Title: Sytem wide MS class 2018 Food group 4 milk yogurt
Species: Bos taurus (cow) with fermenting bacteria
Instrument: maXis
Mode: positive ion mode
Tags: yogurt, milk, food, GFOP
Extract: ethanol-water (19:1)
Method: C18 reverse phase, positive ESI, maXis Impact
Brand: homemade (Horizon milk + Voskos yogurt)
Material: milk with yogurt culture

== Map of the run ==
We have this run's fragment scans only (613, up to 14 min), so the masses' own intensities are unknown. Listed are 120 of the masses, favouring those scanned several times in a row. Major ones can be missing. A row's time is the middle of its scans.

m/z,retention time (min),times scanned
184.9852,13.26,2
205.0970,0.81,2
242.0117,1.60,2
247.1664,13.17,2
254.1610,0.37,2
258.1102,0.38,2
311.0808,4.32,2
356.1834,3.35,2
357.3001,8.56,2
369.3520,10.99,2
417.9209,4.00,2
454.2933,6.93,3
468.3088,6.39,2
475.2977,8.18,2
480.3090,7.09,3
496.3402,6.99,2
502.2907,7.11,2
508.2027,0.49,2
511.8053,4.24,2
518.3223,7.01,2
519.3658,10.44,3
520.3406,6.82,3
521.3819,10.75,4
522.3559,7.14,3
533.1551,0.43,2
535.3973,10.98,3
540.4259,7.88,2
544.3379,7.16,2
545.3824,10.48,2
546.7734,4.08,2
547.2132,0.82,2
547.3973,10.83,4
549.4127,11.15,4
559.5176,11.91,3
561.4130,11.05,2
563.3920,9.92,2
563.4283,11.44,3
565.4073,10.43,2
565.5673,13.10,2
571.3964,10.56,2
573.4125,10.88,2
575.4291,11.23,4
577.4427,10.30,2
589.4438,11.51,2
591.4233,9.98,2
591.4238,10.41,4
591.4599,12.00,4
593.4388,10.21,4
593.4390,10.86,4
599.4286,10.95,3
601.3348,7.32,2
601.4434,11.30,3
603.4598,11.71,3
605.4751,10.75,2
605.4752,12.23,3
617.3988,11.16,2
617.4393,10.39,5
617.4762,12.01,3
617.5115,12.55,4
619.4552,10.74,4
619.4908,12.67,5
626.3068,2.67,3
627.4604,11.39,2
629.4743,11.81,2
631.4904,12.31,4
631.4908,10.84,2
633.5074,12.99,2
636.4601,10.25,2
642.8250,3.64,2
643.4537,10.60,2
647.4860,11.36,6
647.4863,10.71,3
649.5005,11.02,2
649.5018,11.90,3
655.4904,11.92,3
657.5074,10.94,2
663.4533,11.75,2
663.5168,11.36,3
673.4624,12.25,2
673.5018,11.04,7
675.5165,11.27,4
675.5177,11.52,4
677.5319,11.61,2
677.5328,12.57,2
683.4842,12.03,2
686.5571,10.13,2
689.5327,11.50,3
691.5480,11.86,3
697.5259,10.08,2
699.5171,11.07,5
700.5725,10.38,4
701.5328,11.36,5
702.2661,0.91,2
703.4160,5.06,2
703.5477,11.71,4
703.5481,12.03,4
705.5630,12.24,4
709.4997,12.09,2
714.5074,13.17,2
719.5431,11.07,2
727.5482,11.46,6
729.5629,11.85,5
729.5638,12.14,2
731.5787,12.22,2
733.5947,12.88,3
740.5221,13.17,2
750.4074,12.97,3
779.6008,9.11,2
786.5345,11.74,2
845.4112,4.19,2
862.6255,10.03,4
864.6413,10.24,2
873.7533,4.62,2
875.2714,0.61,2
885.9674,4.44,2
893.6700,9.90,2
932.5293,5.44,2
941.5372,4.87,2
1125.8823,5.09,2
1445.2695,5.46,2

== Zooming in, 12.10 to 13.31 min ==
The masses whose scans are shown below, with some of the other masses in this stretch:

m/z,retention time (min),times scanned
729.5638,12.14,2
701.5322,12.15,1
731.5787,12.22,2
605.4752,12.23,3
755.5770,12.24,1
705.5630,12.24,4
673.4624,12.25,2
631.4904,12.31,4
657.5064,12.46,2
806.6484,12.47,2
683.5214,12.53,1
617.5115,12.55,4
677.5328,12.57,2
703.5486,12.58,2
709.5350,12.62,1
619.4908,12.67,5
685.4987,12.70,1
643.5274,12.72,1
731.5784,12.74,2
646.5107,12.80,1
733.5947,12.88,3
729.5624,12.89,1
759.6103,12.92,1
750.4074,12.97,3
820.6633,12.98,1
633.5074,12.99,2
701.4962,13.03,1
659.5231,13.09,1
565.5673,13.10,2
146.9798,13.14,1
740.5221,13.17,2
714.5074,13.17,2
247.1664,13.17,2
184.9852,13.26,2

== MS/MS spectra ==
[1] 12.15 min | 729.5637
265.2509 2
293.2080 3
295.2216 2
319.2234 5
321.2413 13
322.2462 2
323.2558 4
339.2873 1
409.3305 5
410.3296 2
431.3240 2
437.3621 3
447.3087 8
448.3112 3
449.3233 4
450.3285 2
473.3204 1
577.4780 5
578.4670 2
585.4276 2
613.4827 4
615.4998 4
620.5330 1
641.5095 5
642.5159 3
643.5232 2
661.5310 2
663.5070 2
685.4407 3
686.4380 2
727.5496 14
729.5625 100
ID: Ion formula probably C43H78NaO7+. This scan alone may not settle the call.
Assigned peaks: 729.5625 C43H78NaO7+ precursor | 615.4998 C39H67O5+ | 613.4827 C37H66NaO5+ | 449.3233 C25H46NaO5+ | 447.3087 C25H44NaO5+ | 339.2873 C19H40NaO3+ | 323.2558 C18H36NaO3+ | 321.2413 C18H34NaO3+ | 319.2234 C18H32NaO3+ | 293.2080 C16H30NaO3+ | 265.2509 C16H34NaO+

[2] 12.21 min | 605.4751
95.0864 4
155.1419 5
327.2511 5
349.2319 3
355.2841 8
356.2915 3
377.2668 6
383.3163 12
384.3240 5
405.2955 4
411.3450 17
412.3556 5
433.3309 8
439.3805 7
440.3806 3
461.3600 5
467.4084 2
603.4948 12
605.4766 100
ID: Ion C35H66NaO6+, likely [M+Na]+ of C35H66O6; structure open. Likely class: Glycerolipids.
Assigned peaks: 605.4766 C35H66NaO6+ precursor | 461.3600 C27H50NaO4+ | 433.3309 C25H46NaO4+ | 411.3450 C23H48NaO4+ | 383.3163 C23H43O4+ | 377.2668 C21H38NaO4+ | 355.2841 C21H39O4+ | 327.2511 C17H36NaO4+ | 95.0864 C7H11+

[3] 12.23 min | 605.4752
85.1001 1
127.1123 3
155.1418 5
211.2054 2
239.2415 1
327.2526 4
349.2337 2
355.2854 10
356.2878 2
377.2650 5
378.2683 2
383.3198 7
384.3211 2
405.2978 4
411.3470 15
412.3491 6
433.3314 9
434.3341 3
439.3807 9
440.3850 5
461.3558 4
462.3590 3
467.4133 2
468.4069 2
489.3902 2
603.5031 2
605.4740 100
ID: Ion formula probably C35H66NaO6+.

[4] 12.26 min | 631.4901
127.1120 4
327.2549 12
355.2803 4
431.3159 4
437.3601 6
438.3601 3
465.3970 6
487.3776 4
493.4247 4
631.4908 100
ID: Ion formula C37H68NaO6+; adduct and structure open.

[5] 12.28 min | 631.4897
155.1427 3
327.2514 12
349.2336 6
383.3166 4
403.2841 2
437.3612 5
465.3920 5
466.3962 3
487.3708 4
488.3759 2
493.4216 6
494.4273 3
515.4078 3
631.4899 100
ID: Ion formula probably C37H68NaO6+.
Assigned peaks: 631.4899 C37H68NaO6+ precursor | 515.4078 C31H56NaO4+ | 493.4216 C29H58NaO4+ | 465.3920 C27H54NaO4+ | 383.3166 C23H43O4+ | 327.2514 C17H36NaO4+ | 155.1427 C10H19O+

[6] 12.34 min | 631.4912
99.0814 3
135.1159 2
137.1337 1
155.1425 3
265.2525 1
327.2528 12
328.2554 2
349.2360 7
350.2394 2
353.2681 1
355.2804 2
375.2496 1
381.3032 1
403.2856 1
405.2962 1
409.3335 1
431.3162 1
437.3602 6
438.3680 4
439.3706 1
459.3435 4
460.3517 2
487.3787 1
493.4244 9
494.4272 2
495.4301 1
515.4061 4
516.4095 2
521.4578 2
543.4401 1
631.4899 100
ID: Ion formula probably C37H68NaO6+.
Assigned peaks: 631.4899 C37H68NaO6+ precursor | 521.4578 C33H61O4+ | 515.4061 C31H56NaO4+ | 459.3435 C27H48NaO4+ | 437.3602 C25H50NaO4+ | 375.2496 C21H36NaO4+ | 353.2681 C21H37O4+ | 349.2360 C19H34NaO4+ | 327.2528 C19H35O4+ | 265.2525 C18H33O+ | 155.1425 C10H19O+ | 99.0814 C6H11O+

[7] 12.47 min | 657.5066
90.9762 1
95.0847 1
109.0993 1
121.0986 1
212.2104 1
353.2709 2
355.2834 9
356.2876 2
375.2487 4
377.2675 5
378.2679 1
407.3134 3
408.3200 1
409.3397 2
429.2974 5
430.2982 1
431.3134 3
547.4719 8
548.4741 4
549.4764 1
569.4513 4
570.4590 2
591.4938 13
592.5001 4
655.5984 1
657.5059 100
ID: Ion formula C39H70NaO6+; adduct and structure open.

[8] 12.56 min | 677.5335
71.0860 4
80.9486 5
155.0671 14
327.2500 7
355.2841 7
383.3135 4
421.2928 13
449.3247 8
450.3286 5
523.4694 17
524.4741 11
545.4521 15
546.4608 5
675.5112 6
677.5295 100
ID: Ion formula probably C39H74NaO7+.
Assigned peaks: 677.5295 C39H74NaO7+ precursor | 523.4694 C31H64NaO4+ | 449.3247 C25H46NaO5+ | 421.2928 C23H42NaO5+ | 383.3135 C21H44NaO4+ | 355.2841 C21H39O4+ | 327.2500 C17H36NaO4+ | 155.0671 C6H12NaO3+ | 71.0860 C5H11+

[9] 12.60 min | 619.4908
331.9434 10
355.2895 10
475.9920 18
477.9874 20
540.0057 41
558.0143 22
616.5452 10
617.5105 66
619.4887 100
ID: Ion formula C36H68NaO6+; adduct and structure open. This scan alone may not settle the call. Some main peaks are unassigned, so the spectrum may be mixed.

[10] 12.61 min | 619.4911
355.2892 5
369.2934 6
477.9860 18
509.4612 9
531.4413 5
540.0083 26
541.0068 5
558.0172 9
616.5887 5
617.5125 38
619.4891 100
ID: Ion formula C36H68NaO6+; adduct and structure open. This scan alone may not settle the call.

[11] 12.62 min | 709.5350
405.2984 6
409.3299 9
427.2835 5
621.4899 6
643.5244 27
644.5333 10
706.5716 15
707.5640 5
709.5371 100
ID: Ion formula probably C43H74NaO6+. This scan alone may not settle the call.

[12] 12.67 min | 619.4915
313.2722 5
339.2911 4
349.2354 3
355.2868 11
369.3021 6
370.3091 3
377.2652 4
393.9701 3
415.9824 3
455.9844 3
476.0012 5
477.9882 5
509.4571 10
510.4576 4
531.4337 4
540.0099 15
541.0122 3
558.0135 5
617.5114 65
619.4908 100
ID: Ion formula C36H68NaO6+; adduct and structure open.

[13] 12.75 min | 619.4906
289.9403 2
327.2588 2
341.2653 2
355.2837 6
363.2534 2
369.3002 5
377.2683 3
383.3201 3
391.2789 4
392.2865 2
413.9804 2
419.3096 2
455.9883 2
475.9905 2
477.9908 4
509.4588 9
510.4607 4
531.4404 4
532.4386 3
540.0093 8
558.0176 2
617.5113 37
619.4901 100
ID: Ion formula C36H68NaO6+; adduct and structure open. This scan alone may not settle the call.

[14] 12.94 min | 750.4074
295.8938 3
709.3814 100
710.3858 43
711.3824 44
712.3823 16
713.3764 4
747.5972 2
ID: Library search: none. Tentative formulas, best first: C39H60NO13+, score 0.32.

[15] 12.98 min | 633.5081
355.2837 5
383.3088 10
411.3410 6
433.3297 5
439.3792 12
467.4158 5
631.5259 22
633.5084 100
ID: Ion formula C37H70NaO6+; adduct and structure open. This scan alone may not settle the call.

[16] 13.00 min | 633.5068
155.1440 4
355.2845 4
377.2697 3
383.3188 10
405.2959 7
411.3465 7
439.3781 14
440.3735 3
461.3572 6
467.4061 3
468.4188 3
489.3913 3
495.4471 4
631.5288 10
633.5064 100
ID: Ion formula C37H70NaO6+; adduct and structure open. This scan alone may not settle the call.

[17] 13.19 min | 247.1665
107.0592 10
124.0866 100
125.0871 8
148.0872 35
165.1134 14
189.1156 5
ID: Ion formula probably C12H19N6+.
Assigned peaks: 165.1134 C8H13N4+ (C4H6N2 lost) | 148.0872 C8H10N3+ (C4H9N3 lost) | 124.0866 C6H10N3+

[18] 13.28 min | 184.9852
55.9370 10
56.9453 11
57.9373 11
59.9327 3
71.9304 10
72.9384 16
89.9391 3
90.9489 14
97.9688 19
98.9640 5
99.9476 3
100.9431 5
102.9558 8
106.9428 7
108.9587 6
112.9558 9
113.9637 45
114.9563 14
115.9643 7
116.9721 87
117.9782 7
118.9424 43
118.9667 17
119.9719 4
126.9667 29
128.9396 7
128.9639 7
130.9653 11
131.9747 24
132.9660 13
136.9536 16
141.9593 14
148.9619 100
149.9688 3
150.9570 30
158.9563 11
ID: Reads as inorganic or metal-containing ion.

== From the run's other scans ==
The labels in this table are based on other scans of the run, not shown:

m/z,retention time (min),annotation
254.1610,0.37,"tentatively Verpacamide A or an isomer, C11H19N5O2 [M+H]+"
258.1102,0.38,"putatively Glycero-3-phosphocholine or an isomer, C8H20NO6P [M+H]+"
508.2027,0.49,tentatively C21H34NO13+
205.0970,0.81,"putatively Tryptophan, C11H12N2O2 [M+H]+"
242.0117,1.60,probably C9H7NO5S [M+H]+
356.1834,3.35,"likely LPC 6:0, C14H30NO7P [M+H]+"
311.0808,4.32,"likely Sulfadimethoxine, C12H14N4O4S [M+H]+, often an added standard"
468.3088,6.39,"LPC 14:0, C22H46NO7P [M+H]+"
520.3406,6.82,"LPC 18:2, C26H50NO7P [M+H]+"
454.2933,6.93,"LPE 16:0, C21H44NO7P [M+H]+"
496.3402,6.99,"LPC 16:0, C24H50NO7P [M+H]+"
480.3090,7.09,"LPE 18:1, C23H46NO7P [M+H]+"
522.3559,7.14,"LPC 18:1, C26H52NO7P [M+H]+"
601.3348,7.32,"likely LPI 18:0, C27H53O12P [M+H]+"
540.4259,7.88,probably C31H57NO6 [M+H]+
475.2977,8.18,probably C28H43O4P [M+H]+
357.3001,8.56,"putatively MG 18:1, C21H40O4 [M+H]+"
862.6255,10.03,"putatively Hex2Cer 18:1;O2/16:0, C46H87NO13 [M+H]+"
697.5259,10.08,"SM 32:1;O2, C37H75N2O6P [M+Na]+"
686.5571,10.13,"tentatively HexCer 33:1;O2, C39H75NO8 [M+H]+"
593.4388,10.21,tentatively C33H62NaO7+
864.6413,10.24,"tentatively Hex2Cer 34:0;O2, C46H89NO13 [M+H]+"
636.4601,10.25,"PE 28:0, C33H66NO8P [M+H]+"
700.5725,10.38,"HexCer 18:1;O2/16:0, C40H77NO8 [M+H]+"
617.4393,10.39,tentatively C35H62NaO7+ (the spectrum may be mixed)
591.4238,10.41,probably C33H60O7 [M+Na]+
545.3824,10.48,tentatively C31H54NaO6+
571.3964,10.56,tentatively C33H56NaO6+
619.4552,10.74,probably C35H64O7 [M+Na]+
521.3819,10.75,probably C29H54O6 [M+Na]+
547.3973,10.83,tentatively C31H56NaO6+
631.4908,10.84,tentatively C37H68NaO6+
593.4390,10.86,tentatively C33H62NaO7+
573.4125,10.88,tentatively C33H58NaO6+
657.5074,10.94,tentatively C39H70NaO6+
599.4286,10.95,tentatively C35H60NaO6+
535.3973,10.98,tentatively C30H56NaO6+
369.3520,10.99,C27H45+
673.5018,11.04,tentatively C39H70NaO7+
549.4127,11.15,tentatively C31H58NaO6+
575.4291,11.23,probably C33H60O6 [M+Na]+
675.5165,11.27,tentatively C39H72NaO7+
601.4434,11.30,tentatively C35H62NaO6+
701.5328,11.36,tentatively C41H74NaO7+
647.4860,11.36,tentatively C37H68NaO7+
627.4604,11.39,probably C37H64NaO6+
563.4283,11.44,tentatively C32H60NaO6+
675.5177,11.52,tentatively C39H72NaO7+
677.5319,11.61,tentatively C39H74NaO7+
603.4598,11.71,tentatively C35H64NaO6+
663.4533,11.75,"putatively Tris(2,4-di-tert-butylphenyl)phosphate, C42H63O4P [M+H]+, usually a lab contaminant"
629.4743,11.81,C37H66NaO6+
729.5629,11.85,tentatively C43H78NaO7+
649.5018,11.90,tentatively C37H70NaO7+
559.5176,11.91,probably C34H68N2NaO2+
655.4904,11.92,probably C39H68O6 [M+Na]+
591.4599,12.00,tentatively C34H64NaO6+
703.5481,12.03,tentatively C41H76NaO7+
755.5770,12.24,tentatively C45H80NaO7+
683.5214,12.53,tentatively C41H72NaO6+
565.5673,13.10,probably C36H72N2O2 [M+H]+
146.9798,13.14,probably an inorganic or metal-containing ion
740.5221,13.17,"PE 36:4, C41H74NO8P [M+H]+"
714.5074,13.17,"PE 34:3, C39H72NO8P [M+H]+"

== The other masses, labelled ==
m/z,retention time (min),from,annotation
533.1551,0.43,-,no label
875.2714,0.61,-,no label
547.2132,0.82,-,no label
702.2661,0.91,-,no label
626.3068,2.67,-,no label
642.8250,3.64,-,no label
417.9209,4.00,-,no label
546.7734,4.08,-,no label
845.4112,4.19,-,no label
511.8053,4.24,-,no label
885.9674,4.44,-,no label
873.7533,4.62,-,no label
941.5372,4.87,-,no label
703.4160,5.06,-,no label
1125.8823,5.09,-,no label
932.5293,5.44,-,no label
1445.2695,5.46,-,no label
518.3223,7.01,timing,probably [M+Na]+ of the molecule that gives 496.3402 (LPC 16:0)
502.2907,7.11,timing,probably [M+Na]+ of the molecule that gives 480.3090 (LPE 18:1)
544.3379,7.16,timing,probably [M+Na]+ of the molecule that gives 522.3559 (LPC 18:1)
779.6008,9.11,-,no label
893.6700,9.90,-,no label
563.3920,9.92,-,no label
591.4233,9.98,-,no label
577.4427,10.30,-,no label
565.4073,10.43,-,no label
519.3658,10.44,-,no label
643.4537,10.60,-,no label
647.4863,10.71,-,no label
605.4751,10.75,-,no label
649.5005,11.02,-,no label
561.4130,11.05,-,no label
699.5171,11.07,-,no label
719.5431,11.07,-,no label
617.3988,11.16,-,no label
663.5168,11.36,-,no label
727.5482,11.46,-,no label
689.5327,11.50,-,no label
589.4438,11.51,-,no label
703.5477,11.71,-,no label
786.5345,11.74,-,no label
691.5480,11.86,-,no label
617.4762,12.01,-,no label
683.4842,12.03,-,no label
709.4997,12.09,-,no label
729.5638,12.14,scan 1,tentatively C43H78NaO7+
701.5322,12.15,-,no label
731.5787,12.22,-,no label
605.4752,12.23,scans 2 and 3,probably C35H66O6 [M+Na]+
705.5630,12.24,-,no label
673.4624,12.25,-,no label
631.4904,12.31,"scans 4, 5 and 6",probably C37H68NaO6+
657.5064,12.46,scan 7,probably C39H70NaO6+
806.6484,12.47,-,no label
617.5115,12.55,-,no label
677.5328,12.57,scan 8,tentatively C39H74NaO7+
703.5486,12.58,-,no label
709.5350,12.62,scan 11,tentatively C43H74NaO6+
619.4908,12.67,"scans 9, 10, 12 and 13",probably C36H68NaO6+ (the spectrum may be mixed)
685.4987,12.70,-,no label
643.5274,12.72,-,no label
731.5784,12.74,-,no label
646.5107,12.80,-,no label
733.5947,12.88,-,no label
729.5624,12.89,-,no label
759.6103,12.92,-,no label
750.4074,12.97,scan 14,no label
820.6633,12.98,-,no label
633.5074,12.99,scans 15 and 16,probably C37H70NaO6+
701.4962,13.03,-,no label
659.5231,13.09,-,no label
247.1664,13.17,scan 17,tentatively C12H19N6+
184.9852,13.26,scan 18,probably an inorganic or metal-containing ion

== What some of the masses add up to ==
- At 6.99 min, 2 masses probably come from one molecule, LPC 16:0 (C24H50NO7P): 496.3402 [M+H]+ and 518.3223 [M+Na]+.
- At 7.09 min, 2 masses probably come from one molecule, LPE 18:1 (C23H46NO7P): 480.3090 [M+H]+ and 502.2907 [M+Na]+.
- At 7.14 min, 2 masses probably come from one molecule, LPC 18:1 (C26H52NO7P): 522.3559 [M+H]+ and 544.3379 [M+Na]+.